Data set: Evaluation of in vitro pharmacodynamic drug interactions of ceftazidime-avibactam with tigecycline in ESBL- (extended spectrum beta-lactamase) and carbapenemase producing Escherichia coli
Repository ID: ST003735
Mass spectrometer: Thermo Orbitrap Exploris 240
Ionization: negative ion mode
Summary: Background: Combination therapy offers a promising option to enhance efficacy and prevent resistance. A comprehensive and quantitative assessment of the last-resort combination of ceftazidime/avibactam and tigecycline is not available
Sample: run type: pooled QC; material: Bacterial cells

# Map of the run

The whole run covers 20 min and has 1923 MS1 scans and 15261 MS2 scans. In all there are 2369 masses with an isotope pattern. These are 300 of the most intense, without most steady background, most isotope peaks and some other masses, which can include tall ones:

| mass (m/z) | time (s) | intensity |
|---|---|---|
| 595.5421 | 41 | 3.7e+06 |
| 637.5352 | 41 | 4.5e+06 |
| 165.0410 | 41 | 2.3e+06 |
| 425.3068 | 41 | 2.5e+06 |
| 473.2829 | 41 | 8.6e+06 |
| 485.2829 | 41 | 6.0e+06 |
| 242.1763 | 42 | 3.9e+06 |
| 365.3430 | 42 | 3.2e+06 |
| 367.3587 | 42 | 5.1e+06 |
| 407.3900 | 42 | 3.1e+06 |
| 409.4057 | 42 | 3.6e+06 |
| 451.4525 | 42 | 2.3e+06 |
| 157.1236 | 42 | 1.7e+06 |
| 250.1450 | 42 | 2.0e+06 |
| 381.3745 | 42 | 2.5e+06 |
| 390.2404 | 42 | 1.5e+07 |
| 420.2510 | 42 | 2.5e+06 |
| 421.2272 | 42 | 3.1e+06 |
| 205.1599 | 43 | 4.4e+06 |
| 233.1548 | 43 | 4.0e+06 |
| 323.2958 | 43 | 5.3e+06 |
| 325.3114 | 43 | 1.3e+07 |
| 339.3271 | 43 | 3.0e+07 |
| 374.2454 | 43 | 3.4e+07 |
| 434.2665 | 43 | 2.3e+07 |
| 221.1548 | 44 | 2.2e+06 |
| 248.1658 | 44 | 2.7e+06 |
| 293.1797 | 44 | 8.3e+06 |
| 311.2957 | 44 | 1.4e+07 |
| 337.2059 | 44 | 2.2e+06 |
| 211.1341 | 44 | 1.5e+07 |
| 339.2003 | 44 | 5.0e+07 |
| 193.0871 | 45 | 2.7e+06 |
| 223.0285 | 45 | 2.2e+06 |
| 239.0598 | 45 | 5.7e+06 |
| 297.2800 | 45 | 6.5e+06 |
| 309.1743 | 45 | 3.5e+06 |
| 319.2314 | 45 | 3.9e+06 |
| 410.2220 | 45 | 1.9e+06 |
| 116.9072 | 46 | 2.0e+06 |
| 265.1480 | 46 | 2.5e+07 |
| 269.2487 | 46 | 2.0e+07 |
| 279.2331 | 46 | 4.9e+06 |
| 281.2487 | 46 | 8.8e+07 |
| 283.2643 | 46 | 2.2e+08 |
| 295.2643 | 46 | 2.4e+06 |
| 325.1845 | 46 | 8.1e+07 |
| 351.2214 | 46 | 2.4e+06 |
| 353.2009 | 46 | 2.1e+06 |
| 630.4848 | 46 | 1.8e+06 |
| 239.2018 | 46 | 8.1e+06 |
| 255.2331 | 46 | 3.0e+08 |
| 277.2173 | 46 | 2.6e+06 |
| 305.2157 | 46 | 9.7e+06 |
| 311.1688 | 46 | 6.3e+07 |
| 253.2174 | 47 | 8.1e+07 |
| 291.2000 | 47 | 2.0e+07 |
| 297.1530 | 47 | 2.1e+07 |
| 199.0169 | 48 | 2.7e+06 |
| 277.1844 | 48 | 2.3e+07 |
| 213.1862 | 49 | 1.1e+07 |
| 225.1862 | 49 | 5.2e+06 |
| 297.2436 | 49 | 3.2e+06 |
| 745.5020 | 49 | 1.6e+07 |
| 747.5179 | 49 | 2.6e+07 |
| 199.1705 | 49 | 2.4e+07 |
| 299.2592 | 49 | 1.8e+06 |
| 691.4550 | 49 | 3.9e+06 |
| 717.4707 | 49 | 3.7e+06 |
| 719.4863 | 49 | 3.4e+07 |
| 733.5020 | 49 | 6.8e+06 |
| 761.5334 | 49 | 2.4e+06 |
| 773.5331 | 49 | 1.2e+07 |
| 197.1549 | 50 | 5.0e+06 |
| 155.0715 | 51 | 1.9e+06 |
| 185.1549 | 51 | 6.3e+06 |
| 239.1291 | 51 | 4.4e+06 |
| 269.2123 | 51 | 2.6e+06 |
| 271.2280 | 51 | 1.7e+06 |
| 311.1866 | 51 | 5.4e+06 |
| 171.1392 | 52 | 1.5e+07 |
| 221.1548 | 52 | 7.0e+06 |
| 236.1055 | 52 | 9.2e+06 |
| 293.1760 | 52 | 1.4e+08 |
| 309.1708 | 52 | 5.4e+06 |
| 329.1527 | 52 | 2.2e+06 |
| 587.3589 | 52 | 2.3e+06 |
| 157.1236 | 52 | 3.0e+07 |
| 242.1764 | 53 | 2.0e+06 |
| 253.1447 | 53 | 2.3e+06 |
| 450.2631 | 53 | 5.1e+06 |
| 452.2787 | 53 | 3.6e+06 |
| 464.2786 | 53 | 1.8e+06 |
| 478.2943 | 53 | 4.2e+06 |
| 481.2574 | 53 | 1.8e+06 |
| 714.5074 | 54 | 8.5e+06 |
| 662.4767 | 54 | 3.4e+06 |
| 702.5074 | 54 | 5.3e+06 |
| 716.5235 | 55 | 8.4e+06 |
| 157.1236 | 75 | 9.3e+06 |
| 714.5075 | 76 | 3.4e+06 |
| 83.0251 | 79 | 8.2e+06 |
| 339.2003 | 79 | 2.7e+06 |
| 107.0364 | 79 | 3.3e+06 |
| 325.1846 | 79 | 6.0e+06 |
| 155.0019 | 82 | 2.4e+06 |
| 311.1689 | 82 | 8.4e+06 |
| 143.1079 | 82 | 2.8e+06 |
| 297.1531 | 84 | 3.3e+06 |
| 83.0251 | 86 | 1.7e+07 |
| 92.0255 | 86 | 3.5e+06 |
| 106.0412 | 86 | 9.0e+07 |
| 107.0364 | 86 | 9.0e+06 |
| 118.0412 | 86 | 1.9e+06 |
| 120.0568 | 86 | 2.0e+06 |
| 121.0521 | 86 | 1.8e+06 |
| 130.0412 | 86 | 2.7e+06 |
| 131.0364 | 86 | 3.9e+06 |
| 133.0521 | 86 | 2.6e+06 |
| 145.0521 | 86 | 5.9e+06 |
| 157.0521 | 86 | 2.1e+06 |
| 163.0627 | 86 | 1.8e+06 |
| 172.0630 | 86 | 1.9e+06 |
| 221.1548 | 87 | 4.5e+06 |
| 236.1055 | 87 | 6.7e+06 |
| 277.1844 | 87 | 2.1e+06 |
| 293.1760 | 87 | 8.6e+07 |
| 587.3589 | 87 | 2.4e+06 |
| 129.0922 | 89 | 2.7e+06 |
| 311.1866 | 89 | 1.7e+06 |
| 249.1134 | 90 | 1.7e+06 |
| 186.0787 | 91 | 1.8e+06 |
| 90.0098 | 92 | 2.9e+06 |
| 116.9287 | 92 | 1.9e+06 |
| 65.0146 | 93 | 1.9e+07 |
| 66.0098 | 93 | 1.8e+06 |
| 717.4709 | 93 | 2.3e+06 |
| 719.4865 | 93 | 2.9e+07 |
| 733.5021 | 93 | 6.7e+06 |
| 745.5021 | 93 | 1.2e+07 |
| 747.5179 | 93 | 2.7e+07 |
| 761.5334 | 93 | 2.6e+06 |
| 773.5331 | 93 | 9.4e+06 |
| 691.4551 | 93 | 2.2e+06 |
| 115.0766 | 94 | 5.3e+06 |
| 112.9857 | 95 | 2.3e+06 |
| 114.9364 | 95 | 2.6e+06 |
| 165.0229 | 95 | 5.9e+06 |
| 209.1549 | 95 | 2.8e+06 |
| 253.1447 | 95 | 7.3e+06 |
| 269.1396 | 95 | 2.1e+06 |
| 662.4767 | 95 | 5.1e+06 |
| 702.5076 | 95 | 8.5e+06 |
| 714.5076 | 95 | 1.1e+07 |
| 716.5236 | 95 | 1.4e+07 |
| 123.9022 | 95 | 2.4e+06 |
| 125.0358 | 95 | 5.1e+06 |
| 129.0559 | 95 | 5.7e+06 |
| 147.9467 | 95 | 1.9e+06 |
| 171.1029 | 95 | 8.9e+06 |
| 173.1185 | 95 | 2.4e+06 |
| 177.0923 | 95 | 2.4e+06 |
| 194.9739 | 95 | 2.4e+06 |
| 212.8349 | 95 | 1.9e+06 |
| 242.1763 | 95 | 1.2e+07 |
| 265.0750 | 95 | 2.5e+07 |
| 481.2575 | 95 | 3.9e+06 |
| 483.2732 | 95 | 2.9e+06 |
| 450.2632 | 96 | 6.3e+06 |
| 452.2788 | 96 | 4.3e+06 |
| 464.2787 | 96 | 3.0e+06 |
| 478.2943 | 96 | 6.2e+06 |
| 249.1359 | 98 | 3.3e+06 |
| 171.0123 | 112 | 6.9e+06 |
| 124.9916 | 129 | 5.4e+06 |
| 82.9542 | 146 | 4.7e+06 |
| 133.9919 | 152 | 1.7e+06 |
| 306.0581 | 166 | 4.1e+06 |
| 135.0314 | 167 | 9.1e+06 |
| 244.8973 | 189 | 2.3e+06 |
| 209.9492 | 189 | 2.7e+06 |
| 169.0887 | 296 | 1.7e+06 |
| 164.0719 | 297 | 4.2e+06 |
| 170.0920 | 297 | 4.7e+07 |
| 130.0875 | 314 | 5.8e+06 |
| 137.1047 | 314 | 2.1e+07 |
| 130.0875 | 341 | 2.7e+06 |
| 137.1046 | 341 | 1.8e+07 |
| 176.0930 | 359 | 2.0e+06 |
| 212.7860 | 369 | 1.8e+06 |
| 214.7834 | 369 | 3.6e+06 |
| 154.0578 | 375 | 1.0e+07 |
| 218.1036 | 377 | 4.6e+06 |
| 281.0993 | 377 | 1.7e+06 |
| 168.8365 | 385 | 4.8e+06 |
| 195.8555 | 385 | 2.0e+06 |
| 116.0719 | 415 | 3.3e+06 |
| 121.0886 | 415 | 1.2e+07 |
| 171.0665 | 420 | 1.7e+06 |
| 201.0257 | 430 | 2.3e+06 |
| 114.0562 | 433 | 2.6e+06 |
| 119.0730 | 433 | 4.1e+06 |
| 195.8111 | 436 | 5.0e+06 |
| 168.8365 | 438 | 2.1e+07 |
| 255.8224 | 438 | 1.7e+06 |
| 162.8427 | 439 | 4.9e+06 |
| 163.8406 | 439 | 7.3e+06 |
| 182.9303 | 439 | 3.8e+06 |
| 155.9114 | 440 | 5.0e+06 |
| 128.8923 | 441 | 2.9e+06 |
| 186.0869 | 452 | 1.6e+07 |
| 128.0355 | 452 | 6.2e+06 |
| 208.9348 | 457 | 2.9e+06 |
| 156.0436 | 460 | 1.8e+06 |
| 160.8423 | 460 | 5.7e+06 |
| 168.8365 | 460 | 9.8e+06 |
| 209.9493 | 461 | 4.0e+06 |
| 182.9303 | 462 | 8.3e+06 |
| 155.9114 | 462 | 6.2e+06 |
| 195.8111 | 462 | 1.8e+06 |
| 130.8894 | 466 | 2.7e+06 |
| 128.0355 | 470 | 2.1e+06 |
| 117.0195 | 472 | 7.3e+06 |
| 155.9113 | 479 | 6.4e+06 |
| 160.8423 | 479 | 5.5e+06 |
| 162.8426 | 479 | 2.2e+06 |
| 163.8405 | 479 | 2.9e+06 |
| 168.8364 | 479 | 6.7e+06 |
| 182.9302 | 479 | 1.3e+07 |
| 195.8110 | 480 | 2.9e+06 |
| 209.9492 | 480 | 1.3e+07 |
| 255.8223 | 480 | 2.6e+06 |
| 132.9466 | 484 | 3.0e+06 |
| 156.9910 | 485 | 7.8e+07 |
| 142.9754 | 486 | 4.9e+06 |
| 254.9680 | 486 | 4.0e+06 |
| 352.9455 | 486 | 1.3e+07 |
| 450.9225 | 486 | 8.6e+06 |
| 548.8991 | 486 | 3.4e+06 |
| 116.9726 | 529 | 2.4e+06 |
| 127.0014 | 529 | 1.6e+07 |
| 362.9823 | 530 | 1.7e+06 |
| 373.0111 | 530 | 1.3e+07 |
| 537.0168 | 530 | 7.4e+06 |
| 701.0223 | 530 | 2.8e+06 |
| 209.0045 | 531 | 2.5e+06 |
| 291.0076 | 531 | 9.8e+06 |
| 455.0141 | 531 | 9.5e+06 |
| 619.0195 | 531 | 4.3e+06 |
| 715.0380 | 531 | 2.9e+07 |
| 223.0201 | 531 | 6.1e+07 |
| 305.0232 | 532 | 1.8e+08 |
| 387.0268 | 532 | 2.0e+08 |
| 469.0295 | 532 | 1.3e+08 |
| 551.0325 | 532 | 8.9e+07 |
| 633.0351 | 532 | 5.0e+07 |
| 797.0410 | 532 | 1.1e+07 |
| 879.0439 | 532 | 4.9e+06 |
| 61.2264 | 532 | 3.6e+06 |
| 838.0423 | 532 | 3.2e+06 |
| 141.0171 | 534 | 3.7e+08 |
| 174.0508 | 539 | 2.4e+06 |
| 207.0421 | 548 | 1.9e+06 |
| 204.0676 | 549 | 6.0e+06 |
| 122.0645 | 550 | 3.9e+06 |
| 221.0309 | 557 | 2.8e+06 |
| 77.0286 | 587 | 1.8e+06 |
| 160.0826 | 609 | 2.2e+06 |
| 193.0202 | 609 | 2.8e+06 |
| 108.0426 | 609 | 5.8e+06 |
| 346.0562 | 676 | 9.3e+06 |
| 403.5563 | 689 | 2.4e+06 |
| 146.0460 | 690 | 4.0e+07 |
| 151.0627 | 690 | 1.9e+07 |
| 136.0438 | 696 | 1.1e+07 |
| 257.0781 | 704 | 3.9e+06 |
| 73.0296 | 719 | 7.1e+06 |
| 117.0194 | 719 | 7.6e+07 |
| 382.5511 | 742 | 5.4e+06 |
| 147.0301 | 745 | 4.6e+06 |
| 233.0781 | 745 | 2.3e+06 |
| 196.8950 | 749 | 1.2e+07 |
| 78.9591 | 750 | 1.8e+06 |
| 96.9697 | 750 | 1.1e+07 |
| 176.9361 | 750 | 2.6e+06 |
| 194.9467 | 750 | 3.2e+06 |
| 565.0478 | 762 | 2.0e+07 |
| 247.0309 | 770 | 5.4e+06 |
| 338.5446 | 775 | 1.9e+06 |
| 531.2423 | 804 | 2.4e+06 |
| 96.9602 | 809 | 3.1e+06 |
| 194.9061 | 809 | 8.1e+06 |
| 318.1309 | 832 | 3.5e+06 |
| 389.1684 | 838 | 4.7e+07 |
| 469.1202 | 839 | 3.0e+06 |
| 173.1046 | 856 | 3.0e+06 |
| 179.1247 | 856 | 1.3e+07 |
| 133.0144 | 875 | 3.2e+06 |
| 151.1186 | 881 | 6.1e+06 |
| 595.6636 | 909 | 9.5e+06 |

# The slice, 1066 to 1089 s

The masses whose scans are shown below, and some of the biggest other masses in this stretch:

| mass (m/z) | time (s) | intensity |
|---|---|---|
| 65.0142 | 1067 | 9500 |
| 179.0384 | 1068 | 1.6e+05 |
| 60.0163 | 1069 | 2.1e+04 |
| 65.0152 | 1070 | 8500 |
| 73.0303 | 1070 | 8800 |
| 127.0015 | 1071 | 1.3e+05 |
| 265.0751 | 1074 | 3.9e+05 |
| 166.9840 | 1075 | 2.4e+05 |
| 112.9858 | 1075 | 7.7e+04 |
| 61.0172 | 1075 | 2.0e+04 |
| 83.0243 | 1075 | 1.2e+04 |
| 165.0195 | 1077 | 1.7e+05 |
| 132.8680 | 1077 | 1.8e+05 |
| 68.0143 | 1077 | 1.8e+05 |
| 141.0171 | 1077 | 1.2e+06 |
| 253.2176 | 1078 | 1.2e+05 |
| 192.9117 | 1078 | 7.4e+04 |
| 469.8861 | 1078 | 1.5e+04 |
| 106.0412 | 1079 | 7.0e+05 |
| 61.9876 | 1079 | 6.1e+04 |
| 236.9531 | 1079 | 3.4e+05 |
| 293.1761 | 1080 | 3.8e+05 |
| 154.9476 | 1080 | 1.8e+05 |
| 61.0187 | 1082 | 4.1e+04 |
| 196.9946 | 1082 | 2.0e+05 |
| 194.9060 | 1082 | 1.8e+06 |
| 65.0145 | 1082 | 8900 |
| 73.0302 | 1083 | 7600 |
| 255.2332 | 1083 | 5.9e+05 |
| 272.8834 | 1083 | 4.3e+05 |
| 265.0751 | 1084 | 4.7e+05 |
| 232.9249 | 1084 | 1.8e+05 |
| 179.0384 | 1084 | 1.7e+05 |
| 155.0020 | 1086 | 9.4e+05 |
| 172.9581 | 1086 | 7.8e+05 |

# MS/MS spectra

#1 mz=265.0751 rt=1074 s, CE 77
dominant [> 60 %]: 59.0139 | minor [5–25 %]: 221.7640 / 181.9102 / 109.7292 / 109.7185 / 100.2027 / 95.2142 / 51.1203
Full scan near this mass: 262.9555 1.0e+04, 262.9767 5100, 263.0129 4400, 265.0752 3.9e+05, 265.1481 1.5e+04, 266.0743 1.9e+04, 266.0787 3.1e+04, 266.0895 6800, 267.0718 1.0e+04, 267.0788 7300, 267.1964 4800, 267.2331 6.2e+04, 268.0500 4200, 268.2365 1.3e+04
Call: Best ion formula, uncertain: C10H17O6S-. Some main peaks are unassigned, so the spectrum may be mixed.

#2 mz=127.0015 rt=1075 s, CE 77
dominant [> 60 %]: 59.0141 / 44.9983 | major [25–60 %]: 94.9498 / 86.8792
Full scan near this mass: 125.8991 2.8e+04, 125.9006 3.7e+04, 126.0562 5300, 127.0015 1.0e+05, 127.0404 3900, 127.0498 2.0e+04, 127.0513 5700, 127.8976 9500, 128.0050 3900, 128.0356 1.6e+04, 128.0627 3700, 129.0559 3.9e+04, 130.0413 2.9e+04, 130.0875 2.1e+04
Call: Probably not a sample metabolite as such: salt cluster ion, C3H4O4Na-. This scan alone may not settle the call.

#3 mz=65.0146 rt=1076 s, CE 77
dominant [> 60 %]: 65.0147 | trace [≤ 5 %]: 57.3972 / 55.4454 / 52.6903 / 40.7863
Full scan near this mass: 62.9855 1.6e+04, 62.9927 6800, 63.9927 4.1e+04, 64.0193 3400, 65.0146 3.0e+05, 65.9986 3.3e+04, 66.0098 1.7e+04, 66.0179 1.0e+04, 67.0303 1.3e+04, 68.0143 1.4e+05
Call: Ion formula C3HN2-; adduct and structure open. This scan alone may not settle the call.

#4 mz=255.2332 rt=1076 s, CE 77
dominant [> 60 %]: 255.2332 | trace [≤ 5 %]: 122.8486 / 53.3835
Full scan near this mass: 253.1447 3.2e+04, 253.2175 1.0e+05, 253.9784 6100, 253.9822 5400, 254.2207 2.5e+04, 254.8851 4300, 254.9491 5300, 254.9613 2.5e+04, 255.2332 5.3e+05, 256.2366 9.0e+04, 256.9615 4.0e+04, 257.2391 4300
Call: Ion formula C16H31O2-; adduct and structure open. This scan alone may not settle the call.

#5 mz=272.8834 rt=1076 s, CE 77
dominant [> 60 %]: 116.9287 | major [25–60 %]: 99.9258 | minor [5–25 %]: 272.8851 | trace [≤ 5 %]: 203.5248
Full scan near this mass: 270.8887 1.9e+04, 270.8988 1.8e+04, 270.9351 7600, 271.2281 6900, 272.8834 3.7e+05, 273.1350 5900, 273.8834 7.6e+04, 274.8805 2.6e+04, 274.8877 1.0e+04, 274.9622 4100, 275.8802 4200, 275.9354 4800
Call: Reads as inorganic or metal-containing ion. This scan alone may not settle the call.

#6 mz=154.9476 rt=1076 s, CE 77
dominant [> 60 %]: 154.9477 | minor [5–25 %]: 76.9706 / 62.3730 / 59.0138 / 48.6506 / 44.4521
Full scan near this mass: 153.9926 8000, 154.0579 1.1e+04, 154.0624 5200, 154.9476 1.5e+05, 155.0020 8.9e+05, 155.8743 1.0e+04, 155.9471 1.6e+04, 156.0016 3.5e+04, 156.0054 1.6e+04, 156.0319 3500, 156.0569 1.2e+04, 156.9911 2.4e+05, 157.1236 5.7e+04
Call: Ion formula C2H3O4S2-; adduct and structure open. This scan alone may not settle the call. The spectrum may be mixed.

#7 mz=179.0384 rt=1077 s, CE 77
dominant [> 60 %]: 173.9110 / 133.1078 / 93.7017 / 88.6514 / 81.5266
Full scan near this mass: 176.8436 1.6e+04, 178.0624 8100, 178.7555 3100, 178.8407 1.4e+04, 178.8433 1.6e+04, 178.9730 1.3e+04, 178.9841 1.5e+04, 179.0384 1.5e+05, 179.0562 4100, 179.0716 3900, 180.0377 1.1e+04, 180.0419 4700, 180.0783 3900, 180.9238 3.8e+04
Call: Best ion formula, uncertain: C6H11O4S-. Another ion of the same compound would help confirm this. Some main peaks are unassigned, so the spectrum may be mixed.

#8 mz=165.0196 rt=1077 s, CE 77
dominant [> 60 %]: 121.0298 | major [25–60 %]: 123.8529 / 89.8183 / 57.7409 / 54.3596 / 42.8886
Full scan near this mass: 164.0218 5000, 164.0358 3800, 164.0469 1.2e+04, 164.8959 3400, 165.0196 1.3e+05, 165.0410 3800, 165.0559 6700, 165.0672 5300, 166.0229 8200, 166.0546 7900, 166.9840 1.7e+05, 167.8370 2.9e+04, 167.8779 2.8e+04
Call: Ion formula C8H5O4-; adduct and structure open. This scan alone may not settle the call. Some main peaks are unassigned, so the spectrum may be mixed.

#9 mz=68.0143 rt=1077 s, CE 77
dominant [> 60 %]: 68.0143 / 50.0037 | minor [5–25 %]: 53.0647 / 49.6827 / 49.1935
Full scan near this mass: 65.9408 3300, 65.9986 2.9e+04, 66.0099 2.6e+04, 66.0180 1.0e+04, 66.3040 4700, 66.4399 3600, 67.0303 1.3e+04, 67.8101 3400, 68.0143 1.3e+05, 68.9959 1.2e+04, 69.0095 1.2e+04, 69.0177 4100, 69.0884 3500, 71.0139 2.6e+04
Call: Likely formula C3H3NO ([M-H]-, ion C3H2NO-). This scan alone may not settle the call.
Peaks: m/z 68.0143 precursor; m/z 50.0037 C3N- loss of H2O

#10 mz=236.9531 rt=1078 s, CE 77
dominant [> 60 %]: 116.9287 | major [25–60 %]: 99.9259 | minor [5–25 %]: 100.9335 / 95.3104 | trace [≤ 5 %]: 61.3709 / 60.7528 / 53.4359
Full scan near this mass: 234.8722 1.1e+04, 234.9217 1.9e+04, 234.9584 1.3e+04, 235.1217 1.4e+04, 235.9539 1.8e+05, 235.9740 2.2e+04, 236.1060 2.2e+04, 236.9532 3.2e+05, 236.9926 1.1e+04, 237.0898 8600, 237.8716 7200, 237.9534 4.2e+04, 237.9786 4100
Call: Reads as inorganic or metal-containing ion. This scan alone may not settle the call.

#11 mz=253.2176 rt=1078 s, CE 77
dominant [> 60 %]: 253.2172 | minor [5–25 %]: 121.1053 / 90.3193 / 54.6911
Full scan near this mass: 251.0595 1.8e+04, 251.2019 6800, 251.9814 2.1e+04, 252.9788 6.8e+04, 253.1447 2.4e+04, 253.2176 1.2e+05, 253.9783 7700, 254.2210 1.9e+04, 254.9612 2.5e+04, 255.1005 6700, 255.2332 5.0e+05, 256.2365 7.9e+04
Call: Ion formula C16H29O2-; adduct and structure open. This scan alone may not settle the call.

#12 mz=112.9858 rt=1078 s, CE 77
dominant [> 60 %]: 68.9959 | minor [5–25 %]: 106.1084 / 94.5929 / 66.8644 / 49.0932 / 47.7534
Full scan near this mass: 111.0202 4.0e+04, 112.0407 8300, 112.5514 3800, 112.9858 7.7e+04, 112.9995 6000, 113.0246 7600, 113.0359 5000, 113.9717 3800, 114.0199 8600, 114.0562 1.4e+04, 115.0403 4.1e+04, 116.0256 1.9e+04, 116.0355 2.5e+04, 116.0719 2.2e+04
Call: [M-H]- of C2HF3O2, probably Trifluoroacetic acid, O=C(O)C(F)(F)F. Class: Carboxylic acids and derivatives. This scan alone may not settle the call.
Peaks: m/z 68.9959 CF3- loss of CO2
Candidates for C2HF3O2 [M-H]-, with the chance of each: Trifluoroacetic acid, O=C(O)C(F)(F)F, p=0.78; something else, p=0.22

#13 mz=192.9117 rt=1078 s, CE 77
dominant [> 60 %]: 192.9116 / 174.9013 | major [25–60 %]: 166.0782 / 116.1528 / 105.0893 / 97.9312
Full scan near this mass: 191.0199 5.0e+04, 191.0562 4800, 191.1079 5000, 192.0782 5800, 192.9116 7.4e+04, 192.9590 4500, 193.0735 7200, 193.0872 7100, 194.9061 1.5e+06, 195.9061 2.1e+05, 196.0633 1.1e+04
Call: Reads as inorganic or metal-containing ion. This scan alone may not settle the call.

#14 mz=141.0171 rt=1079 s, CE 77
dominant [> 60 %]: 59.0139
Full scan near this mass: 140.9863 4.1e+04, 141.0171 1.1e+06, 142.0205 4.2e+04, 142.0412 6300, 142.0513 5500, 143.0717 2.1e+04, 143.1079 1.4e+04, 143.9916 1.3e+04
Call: Best ion formula, uncertain: C4H6NaO4-. Another ion of the same compound would help confirm this.
Peaks: m/z 59.0139 C2H3O2- loss of C2H3NaO2

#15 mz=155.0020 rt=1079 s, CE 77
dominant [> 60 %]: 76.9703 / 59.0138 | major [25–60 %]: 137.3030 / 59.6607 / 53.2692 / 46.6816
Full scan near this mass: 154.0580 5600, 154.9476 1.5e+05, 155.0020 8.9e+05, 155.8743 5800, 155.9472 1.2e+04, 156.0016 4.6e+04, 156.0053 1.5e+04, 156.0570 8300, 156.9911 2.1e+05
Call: Best ion formula, uncertain: C3H7O5S-.

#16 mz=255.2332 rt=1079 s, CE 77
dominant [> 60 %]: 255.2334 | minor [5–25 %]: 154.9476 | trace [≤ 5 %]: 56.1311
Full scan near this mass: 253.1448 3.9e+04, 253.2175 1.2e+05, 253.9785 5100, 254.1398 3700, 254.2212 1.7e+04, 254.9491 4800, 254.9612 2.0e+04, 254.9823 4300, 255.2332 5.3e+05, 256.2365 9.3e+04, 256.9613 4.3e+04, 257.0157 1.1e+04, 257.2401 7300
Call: Ion formula C16H31O2-; adduct and structure open. This scan alone may not settle the call.

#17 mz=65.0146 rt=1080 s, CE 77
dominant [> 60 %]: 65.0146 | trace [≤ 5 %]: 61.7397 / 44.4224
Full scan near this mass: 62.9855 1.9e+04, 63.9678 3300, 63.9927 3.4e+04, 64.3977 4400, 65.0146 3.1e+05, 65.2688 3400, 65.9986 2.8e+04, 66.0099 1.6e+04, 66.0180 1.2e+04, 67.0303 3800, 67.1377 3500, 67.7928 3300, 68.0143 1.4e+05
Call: Ion formula C3HN2-; adduct and structure open. This scan alone may not settle the call.

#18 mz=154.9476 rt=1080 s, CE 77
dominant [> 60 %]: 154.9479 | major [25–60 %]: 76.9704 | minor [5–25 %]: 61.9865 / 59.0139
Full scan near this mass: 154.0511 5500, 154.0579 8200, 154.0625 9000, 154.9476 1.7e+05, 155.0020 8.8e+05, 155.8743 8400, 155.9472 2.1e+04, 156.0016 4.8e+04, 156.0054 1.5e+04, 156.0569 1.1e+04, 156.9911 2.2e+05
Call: Best ion formula, uncertain: C2H3O4S2-. This scan alone may not settle the call. The spectrum may be mixed.
Peaks: m/z 154.9479 precursor; m/z 76.9704 CHO2S- loss of CH2O2S; m/z 59.0139 C2H3O2- loss of O2S2

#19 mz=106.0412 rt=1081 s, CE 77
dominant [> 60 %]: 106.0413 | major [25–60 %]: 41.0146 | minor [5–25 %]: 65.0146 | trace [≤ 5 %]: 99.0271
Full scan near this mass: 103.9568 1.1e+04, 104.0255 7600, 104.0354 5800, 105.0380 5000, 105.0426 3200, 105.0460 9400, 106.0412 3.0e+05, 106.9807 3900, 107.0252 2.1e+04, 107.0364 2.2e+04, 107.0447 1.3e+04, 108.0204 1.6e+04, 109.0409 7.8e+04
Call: Likely formula C5H5N3 ([M-H]-, ion C5H4N3-).
Peaks: m/z 106.0413 precursor; m/z 65.0146 C3HN2- loss of C2H3N

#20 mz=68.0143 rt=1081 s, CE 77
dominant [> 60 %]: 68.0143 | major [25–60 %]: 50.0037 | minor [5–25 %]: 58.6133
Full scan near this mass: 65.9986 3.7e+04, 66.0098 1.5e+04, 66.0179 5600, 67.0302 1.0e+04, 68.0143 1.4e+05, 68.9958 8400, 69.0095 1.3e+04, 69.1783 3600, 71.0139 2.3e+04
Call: Likely formula C3H3NO ([M-H]-, ion C3H2NO-). This scan alone may not settle the call.
Peaks: m/z 68.0143 precursor; m/z 50.0037 C3N- loss of H2O

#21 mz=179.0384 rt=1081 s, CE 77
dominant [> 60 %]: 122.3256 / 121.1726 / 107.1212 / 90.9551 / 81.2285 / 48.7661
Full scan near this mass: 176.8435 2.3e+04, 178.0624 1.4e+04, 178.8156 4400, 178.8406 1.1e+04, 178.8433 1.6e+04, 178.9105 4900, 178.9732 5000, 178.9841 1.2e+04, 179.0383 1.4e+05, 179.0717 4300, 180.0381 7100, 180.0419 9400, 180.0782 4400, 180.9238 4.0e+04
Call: Best ion formula, uncertain: C6H11O4S-. This scan alone may not settle the call. Some main peaks are unassigned, so the spectrum may be mixed.

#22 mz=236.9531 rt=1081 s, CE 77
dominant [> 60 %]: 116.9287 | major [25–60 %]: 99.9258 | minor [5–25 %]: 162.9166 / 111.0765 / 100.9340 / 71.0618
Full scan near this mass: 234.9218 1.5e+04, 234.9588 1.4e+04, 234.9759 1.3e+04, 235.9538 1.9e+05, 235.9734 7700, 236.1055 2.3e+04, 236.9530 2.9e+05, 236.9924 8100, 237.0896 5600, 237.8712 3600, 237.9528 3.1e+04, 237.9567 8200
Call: Reads as metal adduct ion.

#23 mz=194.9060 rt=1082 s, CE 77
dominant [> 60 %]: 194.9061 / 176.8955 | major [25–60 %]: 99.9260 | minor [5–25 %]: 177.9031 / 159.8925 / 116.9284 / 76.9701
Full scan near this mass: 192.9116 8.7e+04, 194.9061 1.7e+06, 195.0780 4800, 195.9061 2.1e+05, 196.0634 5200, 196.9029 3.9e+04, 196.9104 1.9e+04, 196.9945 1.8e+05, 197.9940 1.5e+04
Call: Reads as inorganic or metal-containing ion.

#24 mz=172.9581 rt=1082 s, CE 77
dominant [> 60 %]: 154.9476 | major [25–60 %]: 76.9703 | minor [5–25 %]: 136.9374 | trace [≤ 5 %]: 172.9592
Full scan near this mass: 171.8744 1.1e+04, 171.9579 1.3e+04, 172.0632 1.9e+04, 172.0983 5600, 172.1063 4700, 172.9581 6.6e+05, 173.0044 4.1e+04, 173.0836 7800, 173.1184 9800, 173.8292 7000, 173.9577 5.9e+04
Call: Best ion formula, uncertain: C2H5O5S2-. This scan alone may not settle the call.
Peaks: m/z 172.9592 precursor; m/z 154.9476 C2H3O4S2- loss of H2O; m/z 136.9374 C2HO3S2- loss of 2 H2O; m/z 76.9703 CHO2S- loss of CH4O3S

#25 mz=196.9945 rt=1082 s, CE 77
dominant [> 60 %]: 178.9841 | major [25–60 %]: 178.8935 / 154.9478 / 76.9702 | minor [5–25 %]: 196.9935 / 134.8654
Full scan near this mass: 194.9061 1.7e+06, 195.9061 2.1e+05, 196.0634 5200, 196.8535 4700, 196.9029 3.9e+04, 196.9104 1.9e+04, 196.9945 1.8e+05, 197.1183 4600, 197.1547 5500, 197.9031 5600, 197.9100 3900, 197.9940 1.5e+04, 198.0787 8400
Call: Reads as inorganic or metal-containing ion.

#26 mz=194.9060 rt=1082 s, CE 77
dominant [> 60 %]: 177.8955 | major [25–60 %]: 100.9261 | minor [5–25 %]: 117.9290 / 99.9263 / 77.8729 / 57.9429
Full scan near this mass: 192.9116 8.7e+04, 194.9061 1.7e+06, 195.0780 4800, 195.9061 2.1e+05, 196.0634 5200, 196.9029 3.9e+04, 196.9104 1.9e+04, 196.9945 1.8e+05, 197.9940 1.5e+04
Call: Reads as inorganic or metal-containing ion.

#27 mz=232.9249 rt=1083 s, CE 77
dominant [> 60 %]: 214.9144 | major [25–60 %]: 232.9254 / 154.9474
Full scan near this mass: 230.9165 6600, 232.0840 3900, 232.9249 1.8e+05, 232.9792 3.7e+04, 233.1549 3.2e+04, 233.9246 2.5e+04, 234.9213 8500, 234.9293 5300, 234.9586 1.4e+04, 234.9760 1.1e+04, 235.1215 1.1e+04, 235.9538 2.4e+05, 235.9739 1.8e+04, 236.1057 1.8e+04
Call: Reads as inorganic or metal-containing ion. This scan alone may not settle the call.

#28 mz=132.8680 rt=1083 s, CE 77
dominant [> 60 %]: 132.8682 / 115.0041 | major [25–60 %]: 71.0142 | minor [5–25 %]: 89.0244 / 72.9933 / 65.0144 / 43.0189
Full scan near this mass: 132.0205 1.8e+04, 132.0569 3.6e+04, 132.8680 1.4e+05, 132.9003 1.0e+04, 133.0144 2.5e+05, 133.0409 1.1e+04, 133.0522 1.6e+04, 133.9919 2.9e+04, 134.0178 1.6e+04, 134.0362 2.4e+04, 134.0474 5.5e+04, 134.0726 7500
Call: No annotation. The spectrum may be mixed.

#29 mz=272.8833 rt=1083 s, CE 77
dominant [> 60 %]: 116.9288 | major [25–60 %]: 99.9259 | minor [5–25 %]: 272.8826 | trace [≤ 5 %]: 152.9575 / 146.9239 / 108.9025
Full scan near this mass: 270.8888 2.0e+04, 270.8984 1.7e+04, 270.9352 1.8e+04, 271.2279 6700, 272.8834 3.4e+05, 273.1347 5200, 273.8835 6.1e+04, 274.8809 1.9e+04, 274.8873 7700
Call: Reads as inorganic or metal-containing ion.

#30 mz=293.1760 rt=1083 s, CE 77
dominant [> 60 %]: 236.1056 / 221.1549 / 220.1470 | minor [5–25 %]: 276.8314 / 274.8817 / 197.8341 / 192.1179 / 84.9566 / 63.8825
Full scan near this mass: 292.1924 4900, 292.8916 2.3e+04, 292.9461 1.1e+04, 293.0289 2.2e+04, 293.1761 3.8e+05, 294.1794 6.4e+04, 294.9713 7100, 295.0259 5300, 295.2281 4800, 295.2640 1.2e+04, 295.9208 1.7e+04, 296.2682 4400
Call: Formula candidates: C17H25O4-, score 0.84. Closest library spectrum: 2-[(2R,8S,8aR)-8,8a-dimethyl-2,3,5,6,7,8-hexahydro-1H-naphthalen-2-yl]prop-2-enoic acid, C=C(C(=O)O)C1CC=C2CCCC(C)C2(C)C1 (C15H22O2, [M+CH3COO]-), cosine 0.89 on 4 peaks; too weak to name it.

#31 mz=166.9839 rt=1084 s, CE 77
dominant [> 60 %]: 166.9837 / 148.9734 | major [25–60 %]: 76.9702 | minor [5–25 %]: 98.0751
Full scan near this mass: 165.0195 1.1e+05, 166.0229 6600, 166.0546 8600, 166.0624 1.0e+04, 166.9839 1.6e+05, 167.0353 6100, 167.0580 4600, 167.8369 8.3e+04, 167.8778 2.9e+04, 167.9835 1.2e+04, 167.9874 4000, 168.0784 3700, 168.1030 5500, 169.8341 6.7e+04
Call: Best ion formula, uncertain: C4H7O3S2-. This scan alone may not settle the call.
Peaks: m/z 166.9837 precursor; m/z 148.9734 C4H5O2S2- loss of H2O; m/z 76.9702 CHO2S- loss of C3H6OS

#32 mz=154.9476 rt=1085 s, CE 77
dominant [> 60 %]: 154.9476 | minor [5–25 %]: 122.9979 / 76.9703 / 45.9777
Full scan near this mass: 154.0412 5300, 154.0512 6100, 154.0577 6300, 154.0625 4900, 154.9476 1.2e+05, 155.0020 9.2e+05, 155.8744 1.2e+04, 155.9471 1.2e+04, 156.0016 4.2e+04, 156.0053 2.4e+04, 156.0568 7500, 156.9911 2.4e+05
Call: Best ion formula, uncertain: C2H3O4S2-. This scan alone may not settle the call. The spectrum may be mixed.
Peaks: m/z 154.9476 precursor; m/z 76.9703 CHO2S- loss of CH2O2S

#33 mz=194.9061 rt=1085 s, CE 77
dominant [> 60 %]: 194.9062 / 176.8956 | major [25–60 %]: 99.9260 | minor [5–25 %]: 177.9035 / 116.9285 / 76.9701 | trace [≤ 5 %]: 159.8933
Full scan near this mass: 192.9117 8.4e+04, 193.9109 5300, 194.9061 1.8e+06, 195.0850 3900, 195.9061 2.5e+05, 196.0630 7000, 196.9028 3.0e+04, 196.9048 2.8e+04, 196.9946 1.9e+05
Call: Reads as inorganic or metal-containing ion.

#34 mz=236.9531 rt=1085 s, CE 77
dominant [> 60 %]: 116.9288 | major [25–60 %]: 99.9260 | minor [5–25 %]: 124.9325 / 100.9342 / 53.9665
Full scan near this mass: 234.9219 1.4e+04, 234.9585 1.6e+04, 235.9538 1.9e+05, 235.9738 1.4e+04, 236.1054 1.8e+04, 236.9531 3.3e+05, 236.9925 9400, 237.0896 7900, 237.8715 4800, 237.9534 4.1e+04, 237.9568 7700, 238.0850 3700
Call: Reads as inorganic or metal-containing ion. This scan alone may not settle the call.

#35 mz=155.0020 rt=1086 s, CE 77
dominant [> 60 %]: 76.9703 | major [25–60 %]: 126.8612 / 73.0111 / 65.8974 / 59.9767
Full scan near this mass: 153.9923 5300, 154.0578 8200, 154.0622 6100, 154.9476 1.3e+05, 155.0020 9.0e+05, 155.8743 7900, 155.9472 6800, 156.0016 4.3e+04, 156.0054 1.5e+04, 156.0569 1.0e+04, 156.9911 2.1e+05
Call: Best ion formula, uncertain: C3H7O5S-.

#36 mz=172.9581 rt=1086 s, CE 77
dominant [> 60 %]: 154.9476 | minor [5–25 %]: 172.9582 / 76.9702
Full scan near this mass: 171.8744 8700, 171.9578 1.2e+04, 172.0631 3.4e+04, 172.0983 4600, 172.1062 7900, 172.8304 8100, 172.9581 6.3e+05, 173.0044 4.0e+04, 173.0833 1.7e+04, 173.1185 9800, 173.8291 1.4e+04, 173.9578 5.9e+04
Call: Best ion formula, uncertain: C2H5O5S2-. This scan alone may not settle the call.
Peaks: m/z 172.9582 precursor; m/z 154.9476 C2H3O4S2- loss of H2O; m/z 76.9702 CHO2S- loss of CH4O3S

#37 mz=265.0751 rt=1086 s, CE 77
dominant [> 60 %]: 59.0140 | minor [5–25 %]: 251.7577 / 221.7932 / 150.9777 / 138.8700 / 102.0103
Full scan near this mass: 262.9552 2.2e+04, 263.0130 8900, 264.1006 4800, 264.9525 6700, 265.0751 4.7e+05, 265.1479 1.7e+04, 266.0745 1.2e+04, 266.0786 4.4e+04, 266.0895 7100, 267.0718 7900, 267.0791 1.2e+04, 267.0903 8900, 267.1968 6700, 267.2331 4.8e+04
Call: Ion formula C10H17O6S-; adduct and structure open. This scan alone may not settle the call.
Peaks: m/z 59.0140 C2H3O2-

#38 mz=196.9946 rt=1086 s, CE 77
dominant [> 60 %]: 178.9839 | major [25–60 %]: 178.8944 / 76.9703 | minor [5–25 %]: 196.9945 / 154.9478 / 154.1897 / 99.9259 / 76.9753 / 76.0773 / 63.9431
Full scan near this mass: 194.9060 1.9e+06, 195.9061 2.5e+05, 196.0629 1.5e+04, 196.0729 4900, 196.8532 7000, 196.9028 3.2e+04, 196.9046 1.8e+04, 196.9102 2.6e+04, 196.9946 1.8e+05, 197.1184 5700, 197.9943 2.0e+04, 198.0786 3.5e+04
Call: Reads as inorganic or metal-containing ion.

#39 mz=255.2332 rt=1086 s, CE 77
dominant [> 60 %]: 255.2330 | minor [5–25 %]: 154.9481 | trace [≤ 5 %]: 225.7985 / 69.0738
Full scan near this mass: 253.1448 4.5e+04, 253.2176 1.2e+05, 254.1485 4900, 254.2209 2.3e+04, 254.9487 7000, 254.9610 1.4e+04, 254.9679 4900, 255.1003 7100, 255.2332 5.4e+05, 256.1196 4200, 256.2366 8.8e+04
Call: Ion formula C16H31O2-; adduct and structure open.

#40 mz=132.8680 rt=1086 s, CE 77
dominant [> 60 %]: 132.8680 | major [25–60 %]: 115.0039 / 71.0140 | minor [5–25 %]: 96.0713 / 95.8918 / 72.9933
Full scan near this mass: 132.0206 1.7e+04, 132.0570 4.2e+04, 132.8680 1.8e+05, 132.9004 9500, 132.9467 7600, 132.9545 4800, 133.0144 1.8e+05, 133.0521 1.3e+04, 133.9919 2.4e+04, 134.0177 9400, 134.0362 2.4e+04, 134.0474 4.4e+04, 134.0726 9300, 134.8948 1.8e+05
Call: Unknown. The spectrum may be mixed.

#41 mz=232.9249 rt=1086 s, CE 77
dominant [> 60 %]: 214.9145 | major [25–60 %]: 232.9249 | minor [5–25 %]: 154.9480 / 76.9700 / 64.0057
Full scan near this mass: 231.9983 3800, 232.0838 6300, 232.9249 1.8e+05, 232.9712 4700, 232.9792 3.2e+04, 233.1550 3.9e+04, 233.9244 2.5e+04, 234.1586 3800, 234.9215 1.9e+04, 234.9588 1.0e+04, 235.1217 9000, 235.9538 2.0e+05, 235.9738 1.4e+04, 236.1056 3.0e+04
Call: Reads as inorganic or metal-containing ion.

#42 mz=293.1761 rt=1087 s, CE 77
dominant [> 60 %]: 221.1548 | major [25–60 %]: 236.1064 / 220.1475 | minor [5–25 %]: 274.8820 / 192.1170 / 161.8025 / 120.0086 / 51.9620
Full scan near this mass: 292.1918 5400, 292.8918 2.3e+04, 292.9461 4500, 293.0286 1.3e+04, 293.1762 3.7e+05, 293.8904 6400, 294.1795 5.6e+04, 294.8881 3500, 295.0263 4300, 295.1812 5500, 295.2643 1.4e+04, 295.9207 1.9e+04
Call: Formula candidates: C17H25O4-, score 0.87. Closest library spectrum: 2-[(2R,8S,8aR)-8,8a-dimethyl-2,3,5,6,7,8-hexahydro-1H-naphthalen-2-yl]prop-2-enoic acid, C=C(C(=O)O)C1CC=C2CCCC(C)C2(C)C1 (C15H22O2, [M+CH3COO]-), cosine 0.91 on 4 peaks; too weak to name it.

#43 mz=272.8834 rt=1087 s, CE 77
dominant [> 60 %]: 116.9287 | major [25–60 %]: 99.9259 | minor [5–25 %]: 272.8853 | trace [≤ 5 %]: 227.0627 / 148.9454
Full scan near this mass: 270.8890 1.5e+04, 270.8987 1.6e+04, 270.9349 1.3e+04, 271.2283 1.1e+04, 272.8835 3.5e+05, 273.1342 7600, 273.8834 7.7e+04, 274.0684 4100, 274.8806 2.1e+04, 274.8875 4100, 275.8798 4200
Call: Reads as inorganic or metal-containing ion.

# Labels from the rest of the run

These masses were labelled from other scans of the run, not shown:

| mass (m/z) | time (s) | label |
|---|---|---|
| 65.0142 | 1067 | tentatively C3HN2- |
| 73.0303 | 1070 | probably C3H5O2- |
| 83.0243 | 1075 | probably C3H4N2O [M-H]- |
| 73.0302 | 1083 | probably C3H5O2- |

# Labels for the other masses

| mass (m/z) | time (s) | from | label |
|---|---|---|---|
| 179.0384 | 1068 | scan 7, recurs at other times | tentatively C6H11O4S- (the spectrum may be mixed) (perhaps background, or a peak's tail) |
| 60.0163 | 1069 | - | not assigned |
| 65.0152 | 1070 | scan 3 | probably C3HN2- |
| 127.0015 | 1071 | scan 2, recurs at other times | probably a salt cluster ion (perhaps background, or a peak's tail) |
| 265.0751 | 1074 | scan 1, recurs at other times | tentatively C10H17O6S- (the spectrum may be mixed) (perhaps background, or a peak's tail) |
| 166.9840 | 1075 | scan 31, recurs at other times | tentatively C4H7O3S2- (perhaps background, or a peak's tail) |
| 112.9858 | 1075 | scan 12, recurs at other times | likely Trifluoroacetic acid, C2HF3O2 [M-H]-, usually a lab contaminant (perhaps background, or a peak's tail) |
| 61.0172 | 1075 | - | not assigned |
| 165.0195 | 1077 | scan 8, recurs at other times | probably C8H5O4- (the spectrum may be mixed) (perhaps background, or a peak's tail) |
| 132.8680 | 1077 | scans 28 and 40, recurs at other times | not assigned (perhaps background, or a peak's tail) |
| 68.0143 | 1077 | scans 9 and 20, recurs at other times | probably C3H3NO [M-H]- (perhaps background, or a peak's tail) |
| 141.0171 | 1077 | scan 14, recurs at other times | tentatively C4H6NaO4- (perhaps background, or a peak's tail) |
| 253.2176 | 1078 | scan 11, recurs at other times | probably C16H29O2- (perhaps background, or a peak's tail) |
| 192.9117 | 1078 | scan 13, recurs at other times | probably an inorganic or metal-containing ion (perhaps background, or a peak's tail) |
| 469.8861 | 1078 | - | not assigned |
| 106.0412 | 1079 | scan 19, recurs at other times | probably C5H5N3 [M-H]- (perhaps background, or a peak's tail) |
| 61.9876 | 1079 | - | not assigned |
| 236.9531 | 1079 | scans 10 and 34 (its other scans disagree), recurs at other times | probably an inorganic or metal-containing ion (perhaps background, or a peak's tail) |
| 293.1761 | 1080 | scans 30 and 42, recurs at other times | not assigned (perhaps background, or a peak's tail) |
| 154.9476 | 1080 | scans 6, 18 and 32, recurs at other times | probably C2H3O4S2- (the spectrum may be mixed) (perhaps background, or a peak's tail) |
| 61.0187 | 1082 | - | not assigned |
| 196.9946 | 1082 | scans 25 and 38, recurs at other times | probably an inorganic or metal-containing ion (perhaps background, or a peak's tail) |
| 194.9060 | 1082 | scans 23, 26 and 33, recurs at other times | probably an inorganic or metal-containing ion (perhaps background, or a peak's tail) |
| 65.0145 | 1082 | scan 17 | probably C3HN2- |
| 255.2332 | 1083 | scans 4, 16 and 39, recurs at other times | probably C16H31O2- (perhaps background, or a peak's tail) |
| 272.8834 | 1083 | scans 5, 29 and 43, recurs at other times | probably an inorganic or metal-containing ion (perhaps background, or a peak's tail) |
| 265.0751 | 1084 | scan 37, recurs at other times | probably C10H17O6S- (perhaps background, or a peak's tail) |
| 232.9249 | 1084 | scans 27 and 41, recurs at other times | probably an inorganic or metal-containing ion (perhaps background, or a peak's tail) |
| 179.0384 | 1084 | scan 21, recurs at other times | tentatively C6H11O4S- (the spectrum may be mixed) (perhaps background, or a peak's tail) |
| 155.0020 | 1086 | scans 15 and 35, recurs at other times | tentatively C3H7O5S- (perhaps background, or a peak's tail) |
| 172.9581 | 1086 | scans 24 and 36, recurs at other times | tentatively C2H5O5S2- (perhaps background, or a peak's tail) |